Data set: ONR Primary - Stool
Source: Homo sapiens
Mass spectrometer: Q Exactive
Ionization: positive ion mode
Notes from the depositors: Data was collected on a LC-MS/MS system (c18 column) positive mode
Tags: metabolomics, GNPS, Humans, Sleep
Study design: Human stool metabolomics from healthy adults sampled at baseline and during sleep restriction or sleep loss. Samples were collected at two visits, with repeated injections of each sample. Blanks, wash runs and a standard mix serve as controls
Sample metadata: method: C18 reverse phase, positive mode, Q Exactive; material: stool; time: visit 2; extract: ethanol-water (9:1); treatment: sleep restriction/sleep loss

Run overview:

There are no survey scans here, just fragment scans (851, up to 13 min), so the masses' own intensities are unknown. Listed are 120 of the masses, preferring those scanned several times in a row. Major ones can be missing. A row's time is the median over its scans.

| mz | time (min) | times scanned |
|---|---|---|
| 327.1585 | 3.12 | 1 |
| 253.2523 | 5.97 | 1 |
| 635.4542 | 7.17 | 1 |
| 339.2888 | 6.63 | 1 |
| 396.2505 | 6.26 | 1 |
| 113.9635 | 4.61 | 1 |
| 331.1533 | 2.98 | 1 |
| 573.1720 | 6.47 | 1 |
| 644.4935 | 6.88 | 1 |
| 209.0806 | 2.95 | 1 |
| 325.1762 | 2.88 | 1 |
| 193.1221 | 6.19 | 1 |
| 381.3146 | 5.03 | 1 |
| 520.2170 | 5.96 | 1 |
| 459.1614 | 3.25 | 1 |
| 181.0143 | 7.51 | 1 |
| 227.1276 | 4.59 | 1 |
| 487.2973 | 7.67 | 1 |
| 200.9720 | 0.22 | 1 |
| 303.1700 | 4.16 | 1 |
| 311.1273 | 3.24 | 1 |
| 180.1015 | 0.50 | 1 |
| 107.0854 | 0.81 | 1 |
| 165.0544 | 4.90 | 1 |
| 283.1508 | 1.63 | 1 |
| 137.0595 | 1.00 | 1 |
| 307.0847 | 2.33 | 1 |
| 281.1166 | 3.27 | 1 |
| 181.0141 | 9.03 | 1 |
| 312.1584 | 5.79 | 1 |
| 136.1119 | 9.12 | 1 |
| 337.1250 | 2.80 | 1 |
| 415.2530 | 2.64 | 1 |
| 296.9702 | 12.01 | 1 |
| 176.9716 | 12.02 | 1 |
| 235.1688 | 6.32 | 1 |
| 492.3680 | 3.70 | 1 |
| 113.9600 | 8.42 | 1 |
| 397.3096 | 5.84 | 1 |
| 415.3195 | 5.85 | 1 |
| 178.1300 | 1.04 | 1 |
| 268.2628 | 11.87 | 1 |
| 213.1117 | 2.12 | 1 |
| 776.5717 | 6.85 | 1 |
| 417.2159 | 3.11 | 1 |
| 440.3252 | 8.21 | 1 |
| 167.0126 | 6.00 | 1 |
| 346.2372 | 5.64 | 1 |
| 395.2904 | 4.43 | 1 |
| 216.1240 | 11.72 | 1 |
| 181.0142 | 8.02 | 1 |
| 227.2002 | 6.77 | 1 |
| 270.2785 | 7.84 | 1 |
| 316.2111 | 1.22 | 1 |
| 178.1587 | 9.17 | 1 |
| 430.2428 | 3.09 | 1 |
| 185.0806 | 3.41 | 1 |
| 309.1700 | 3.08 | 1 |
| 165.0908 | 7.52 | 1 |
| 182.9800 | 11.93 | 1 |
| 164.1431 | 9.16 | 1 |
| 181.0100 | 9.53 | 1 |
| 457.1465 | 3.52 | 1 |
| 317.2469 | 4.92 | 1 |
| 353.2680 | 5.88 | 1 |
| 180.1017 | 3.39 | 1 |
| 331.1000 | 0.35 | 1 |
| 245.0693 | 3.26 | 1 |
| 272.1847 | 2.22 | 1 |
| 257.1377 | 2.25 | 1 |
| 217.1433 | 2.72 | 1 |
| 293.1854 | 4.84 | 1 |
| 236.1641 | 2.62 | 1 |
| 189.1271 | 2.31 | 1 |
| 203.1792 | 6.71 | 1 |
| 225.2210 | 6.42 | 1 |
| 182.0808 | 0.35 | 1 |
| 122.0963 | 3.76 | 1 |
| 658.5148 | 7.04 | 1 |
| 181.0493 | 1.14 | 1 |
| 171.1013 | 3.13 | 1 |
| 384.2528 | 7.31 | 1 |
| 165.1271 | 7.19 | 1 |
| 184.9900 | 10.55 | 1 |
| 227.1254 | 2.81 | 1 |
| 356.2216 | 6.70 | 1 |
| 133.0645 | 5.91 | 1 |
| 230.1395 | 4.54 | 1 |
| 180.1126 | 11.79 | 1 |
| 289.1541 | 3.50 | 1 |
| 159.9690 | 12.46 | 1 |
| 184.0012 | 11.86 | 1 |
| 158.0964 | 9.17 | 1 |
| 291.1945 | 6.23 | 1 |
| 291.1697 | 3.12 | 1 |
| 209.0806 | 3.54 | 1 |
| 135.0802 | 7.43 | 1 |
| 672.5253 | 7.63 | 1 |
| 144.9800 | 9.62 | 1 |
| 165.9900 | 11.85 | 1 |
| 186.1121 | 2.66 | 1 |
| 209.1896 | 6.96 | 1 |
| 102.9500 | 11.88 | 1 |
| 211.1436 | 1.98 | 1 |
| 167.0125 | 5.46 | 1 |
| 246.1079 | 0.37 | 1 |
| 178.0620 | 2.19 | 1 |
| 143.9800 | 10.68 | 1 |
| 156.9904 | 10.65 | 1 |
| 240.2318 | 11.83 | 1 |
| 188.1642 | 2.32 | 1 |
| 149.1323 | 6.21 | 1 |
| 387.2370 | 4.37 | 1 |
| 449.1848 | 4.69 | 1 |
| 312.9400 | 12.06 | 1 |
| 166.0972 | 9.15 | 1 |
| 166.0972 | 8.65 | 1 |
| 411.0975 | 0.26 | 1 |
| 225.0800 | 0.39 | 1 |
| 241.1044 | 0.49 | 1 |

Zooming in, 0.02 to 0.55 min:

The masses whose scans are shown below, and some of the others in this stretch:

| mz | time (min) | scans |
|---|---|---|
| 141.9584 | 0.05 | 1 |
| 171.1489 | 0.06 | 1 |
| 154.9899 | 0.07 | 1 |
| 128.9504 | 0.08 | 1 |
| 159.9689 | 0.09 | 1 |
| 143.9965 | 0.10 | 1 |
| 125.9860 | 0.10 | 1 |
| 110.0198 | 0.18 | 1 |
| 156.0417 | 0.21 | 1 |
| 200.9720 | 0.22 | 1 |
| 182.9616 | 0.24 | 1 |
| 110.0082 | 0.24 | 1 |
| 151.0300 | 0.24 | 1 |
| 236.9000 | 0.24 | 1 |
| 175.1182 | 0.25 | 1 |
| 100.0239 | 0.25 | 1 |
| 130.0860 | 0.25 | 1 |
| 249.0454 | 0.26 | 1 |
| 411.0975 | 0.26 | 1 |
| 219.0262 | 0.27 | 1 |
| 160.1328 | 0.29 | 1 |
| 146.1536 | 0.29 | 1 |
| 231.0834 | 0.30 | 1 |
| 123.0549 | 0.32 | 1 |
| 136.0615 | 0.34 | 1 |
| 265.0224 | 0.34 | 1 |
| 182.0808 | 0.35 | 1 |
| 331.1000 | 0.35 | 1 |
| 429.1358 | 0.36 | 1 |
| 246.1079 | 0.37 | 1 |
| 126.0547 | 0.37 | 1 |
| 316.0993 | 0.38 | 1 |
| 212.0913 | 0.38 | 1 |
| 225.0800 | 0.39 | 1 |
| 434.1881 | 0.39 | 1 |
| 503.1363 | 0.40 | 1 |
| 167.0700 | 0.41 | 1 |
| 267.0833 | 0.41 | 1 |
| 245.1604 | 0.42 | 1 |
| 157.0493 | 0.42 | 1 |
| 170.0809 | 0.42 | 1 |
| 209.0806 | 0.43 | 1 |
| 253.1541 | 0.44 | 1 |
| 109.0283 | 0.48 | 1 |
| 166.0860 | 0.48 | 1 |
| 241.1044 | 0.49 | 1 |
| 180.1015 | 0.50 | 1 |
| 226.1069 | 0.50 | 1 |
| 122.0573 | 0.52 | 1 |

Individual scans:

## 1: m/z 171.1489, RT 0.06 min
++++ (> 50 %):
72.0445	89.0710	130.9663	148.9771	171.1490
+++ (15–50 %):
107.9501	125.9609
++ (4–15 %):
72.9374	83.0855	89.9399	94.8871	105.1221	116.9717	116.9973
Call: Ion formula probably C9H19N2O+.

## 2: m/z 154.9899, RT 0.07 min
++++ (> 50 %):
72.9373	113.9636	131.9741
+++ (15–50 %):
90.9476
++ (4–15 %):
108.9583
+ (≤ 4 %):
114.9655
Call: Reads as inorganic or metal-containing ion. Confidence 0.80.

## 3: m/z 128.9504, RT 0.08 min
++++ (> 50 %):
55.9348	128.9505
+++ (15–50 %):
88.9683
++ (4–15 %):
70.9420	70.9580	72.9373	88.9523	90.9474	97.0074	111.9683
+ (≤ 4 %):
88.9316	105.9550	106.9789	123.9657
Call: Reads as inorganic or metal-containing ion. Confidence 0.80.

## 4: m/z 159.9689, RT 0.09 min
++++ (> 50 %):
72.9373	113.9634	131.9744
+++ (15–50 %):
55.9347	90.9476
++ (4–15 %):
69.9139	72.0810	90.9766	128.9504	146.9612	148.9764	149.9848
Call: Reads as inorganic or metal-containing ion. Confidence 0.80.

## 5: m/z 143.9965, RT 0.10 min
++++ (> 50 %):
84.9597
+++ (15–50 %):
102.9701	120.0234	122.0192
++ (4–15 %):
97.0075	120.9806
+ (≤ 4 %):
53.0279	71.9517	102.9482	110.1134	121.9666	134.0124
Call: Reads as inorganic or metal-containing ion. A better scan would help confirm this. Confidence 0.78.

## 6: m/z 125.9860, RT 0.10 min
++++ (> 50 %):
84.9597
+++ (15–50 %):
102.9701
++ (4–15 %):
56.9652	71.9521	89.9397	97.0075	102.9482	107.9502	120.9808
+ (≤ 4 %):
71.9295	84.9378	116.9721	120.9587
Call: Reads as inorganic or metal-containing ion. Confidence 0.80.

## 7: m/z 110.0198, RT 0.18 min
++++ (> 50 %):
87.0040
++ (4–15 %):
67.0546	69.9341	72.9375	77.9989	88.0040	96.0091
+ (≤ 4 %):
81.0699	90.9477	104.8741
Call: Reads as inorganic or metal-containing ion. A better scan would help confirm this. Confidence 0.90.

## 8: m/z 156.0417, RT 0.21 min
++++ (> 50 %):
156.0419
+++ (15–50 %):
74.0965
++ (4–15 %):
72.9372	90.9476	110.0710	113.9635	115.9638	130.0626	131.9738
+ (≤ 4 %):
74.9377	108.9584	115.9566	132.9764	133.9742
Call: Reads as inorganic or metal-containing ion. A better scan would help confirm this. Confidence 0.78.

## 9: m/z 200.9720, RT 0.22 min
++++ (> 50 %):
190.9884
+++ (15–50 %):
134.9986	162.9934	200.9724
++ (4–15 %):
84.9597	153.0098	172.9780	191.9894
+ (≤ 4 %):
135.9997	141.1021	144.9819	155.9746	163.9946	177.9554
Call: Reads as magnesium adduct ion (MgC8H3NO2S+). Confidence 0.62.

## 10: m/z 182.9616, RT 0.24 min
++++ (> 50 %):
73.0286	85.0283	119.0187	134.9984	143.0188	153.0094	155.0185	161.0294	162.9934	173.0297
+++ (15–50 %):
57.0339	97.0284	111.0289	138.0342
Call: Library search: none. Formula: undetermined.

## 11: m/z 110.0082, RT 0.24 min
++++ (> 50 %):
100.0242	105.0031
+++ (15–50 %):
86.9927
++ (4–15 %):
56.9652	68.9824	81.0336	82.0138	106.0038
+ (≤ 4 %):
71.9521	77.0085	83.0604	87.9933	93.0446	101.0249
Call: Reads as magnesium adduct ion (MgC3H4NO2+). Confidence 0.96.

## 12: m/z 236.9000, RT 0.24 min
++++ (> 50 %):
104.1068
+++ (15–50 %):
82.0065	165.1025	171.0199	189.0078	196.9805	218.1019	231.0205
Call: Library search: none. Formula: undetermined.

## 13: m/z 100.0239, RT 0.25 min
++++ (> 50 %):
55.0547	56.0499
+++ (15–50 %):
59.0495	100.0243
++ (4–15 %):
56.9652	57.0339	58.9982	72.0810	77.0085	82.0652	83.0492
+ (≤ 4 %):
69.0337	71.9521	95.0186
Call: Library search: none. Formula: undetermined.

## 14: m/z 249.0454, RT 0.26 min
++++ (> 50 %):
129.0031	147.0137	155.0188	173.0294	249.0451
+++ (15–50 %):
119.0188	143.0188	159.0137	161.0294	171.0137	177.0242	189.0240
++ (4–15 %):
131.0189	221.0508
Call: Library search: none. Formula: undetermined. Losses from the precursor: CO to 221.0508, C2H4O2 to 189.0240.

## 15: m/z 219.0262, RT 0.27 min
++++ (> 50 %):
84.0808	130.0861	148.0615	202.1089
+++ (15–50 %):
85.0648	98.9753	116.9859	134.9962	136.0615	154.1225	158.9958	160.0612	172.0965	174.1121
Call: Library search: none. Formula: undetermined.

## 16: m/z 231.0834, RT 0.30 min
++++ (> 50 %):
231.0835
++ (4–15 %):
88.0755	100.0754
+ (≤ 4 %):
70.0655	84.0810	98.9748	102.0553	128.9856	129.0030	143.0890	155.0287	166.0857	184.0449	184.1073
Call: Reads as inorganic or metal-containing ion. A better scan would help confirm this. Confidence 0.78.

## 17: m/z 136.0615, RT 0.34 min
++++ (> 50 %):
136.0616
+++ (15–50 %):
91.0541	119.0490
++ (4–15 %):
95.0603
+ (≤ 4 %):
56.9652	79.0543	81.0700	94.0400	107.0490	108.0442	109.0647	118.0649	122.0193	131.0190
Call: Ion formula C5H6N5+; adduct and structure open.

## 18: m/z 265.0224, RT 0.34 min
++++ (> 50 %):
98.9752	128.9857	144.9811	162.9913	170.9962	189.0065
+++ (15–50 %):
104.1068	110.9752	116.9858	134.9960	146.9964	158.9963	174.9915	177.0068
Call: Reads as calcium adduct ion (CaC7H13O8+). Confidence 0.97.

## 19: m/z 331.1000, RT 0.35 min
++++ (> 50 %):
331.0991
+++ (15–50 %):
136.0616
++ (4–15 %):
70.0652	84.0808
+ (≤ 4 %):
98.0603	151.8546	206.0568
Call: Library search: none. Formula: undetermined. Small ions: 136.0616 C5H6N5+, 98.0603 C5H8NO+, 84.0808 C5H10N+, 70.0652 C4H8N+. Possible markers: 136.0616 (protonated adenine), 84.0808 (lysine or pipecolate immonium), 70.0652 (proline immonium).

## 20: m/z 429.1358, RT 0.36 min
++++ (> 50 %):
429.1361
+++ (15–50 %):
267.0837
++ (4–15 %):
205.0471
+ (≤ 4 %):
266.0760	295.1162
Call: Likely formula C17H26O11 ([M+Na]+, ion C17H26NaO11+). A better scan would help confirm this. Confidence 0.72.
Peak assignments: 205.0471 C9H10NaO4+; 266.0760 C11H15NaO6+•; 267.0837 C11H16NaO6+; 429.1361 precursor

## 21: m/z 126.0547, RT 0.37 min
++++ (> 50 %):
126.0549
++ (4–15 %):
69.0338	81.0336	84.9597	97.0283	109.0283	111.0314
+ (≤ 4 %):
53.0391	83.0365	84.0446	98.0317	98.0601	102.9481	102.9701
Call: Likely formula C6H7NO2 ([M+H]+, ion C6H8NO2+). Confidence 0.75.
Peak assignments: 53.0391 C4H5+ (C2H3NO2 lost); 69.0338 C4H5O+ (C2H3NO lost); 81.0336 C5H5O+ (CH3NO lost); 84.0446 C4H6NO+ (C2H2O lost); 97.0283 C5H5O2+ (CH3N lost); 98.0601 C5H8NO+ (CO lost); 109.0283 C6H5O2+ (NH3 lost); 111.0314 C5H5NO2+•; 126.0549 precursor

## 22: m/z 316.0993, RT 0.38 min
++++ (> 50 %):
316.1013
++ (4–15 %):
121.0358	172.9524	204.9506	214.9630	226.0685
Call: Ion formula probably C11H19NNaO8+.

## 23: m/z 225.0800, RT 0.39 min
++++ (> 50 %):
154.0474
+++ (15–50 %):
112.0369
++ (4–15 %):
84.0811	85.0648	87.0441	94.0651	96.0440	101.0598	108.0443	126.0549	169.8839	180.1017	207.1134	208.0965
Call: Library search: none. Formula: undetermined. Small ions: 108.0443 C6H6NO+, 101.0598 C5H9O2+, 96.0440 C5H6NO+, 94.0651 C6H8N+, 87.0441 C4H7O2+, 85.0648 C5H9O+.

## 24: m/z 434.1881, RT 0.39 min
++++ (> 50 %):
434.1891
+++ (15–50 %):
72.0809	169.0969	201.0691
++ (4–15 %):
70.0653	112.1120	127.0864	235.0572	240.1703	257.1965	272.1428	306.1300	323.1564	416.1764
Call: Likely formula C17H31N5O4S2 ([M+H]+, ion C17H32N5O4S2+). Confidence 0.86. Class: Carboxylic acids and derivatives.
Peak assignments: 70.0653 C4H8N+; 72.0809 C4H10N+; 112.1120 C7H14N+; 127.0864 C6H11N2O+; 169.0969 C8H13N2O2+; 240.1703 C12H22N3O2+; 257.1965 C12H25N4O2+; 272.1428 C12H22N3O2S+; 306.1300 C12H24N3O2S2+; 323.1564 C12H27N4O2S2+; 434.1891 precursor

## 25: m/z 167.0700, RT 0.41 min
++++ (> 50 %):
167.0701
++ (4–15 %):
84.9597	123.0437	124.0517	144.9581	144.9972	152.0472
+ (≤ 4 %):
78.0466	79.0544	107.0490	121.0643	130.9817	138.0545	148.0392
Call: Likely formula C9H10O3 ([M+H]+, ion C9H11O3+).

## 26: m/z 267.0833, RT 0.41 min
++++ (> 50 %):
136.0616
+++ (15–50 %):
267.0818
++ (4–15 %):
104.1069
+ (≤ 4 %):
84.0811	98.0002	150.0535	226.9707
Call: Ion formula probably C11H16NaO6+. This ion alone may not settle the call. Some main peaks are unassigned, so the spectrum may be mixed.

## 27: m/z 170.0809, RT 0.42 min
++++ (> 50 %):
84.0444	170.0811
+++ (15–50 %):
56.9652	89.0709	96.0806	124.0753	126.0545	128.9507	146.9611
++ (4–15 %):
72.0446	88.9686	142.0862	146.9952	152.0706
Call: Ion formula C8H12NO3+; adduct and structure open.

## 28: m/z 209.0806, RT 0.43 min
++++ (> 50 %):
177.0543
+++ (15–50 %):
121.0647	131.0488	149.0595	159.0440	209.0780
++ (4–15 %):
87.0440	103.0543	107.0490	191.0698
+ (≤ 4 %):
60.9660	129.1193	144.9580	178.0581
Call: Ion formula C11H13O4+; adduct and structure open. Confidence 1.00.
Peak assignments: 87.0440 C4H7O2+; 103.0543 C8H7+; 107.0490 C7H7O+; 121.0647 C8H9O+ (C3H4O3 lost); 131.0488 C9H7O+ (C2H6O3 lost); 149.0595 C9H9O2+ (C2H4O2 lost); 159.0440 C10H7O2+; 177.0543 C10H9O3+ (CH4O lost); 191.0698 C11H11O3+ (H2O lost)

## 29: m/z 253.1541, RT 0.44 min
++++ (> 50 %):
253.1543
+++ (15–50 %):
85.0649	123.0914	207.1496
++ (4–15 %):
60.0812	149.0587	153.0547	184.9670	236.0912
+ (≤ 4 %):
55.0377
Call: Ion formula C13H21N2O3+; adduct and structure open. Confidence 0.99.
Peak assignments: 60.0812 C3H10N+; 85.0649 C5H9O+; 123.0914 C7H11N2+; 149.0587 C9H9O2+; 153.0547 C8H9O3+; 207.1496 C12H19N2O+ (CH2O2 lost); 253.1543 precursor

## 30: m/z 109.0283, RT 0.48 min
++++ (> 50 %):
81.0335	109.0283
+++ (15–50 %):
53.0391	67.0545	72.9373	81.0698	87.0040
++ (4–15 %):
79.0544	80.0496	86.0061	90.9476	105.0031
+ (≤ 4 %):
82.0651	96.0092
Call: Ion formula C6H5O2+; adduct and structure open. A better scan would help confirm this.

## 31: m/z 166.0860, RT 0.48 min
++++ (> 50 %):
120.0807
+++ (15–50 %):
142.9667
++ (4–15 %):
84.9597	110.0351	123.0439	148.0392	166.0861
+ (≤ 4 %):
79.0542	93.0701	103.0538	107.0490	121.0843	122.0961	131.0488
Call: Ion formula C9H12NO2+; adduct and structure open. Confidence 1.00. Class: Carboxylic acids and derivatives.
Peak assignments: 120.0807 C8H10N+ (CH2O2 lost); 123.0439 C7H7O2+ (C2H5N lost); 166.0861 precursor

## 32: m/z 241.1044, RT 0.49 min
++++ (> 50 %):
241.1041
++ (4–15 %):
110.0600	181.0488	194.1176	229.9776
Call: Ion formula probably C10H18NaO5+. A better scan would help confirm this.

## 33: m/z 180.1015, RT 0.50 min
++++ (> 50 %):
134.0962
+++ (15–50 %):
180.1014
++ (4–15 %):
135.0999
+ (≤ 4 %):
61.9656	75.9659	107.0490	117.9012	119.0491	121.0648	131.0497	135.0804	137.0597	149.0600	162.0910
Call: Tentatively N-Methylphenylalanine, CNC(Cc1ccccc1)C(=O)O (C10H13NO2, [M+H]+). Confidence 0.63.
Peak assignments: 134.0962 C9H12N+ (CH2O2 lost); 180.1014 precursor
Structure candidates for C10H13NO2 [M+H]+, most likely first: N-Methylphenylalanine, CNC(Cc1ccccc1)C(=O)O 63%; something else 37%

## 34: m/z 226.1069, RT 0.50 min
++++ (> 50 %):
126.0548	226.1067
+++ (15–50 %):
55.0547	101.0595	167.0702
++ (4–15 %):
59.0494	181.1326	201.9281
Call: Likely formula C11H15NO4 ([M+H]+, ion C11H16NO4+). Confidence 0.92.
Peak assignments: 55.0547 C4H7+; 59.0494 C3H7O+; 101.0595 C5H9O2+; 126.0548 C6H8NO2+; 167.0702 C9H11O3+ (C2H5NO lost); 226.1067 precursor
Structure candidates for C11H15NO4 [M+H]+, most likely first: 5-(3-hydroxy-2-methyl-4-oxo-1-pyridinyl)pentanoic acid, Cc1c(O)c(=O)ccn1CCCCC(=O)O 17%; Cc1cc(O)cc(=O)n1CCCCC(=O)O (in silico) 6%; something else 77%

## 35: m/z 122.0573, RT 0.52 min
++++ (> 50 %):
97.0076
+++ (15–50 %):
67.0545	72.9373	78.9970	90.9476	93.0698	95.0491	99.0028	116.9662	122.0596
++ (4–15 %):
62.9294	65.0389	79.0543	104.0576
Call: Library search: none. Formula: undetermined. Small ions: 67.0545 C5H7+.

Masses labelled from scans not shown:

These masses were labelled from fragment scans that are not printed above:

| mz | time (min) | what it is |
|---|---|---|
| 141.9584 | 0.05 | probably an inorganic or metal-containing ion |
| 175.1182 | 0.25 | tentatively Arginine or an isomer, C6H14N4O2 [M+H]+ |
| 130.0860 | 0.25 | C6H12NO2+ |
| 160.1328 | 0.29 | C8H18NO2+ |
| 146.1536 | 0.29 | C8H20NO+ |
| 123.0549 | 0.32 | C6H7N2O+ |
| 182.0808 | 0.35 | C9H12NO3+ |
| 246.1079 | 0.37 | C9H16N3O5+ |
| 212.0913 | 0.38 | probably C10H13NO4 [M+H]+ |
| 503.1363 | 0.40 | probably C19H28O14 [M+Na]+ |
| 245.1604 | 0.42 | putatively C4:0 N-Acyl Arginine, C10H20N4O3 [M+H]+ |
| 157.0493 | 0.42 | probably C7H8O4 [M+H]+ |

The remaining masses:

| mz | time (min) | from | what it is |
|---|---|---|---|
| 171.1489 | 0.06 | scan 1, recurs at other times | tentatively C9H19N2O+ (perhaps background, or a peak's tail) |
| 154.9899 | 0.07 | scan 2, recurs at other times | probably an inorganic or metal-containing ion (perhaps background, or a peak's tail) |
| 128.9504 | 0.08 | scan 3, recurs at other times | probably an inorganic or metal-containing ion (perhaps background, or a peak's tail) |
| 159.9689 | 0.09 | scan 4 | probably an inorganic or metal-containing ion |
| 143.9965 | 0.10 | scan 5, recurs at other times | probably an inorganic or metal-containing ion (perhaps background, or a peak's tail) |
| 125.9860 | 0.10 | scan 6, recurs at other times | probably an inorganic or metal-containing ion (perhaps background, or a peak's tail) |
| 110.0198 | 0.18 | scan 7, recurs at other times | probably an inorganic or metal-containing ion (perhaps background, or a peak's tail) |
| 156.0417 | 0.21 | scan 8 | probably an inorganic or metal-containing ion |
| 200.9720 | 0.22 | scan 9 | probably a magnesium adduct ion |
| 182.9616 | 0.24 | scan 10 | unlabelled |
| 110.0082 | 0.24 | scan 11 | probably a magnesium adduct ion |
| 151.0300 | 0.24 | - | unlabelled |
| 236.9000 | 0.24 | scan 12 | unlabelled |
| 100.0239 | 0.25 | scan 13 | unlabelled |
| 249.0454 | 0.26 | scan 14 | unlabelled |
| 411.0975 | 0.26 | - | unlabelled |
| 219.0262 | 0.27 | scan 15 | unlabelled |
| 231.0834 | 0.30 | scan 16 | probably an inorganic or metal-containing ion |
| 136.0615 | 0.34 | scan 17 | probably C5H6N5+ |
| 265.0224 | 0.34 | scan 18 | probably a calcium adduct ion |
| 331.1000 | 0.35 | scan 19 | unlabelled |
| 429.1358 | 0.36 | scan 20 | probably C17H26O11 [M+Na]+ |
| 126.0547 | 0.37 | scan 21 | probably C6H7NO2 [M+H]+ |
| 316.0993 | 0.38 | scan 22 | tentatively C11H19NNaO8+ |
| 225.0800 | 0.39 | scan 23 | unlabelled |
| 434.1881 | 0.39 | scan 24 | probably C17H31N5O4S2 [M+H]+ |
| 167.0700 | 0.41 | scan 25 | probably C9H10O3 [M+H]+ |
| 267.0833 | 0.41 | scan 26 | tentatively C11H16NaO6+ (the spectrum may be mixed) |
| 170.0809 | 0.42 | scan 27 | probably C8H12NO3+ |
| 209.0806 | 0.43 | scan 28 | C11H13O4+ |
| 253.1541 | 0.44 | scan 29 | C13H21N2O3+ |
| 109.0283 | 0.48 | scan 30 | probably C6H5O2+ |
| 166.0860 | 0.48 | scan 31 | C9H12NO2+ |
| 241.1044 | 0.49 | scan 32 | tentatively C10H18NaO5+ |
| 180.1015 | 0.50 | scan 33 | tentatively N-Methylphenylalanine, C10H13NO2 [M+H]+ |
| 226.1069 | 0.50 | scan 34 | probably C11H15NO4 [M+H]+ |
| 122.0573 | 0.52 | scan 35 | unlabelled |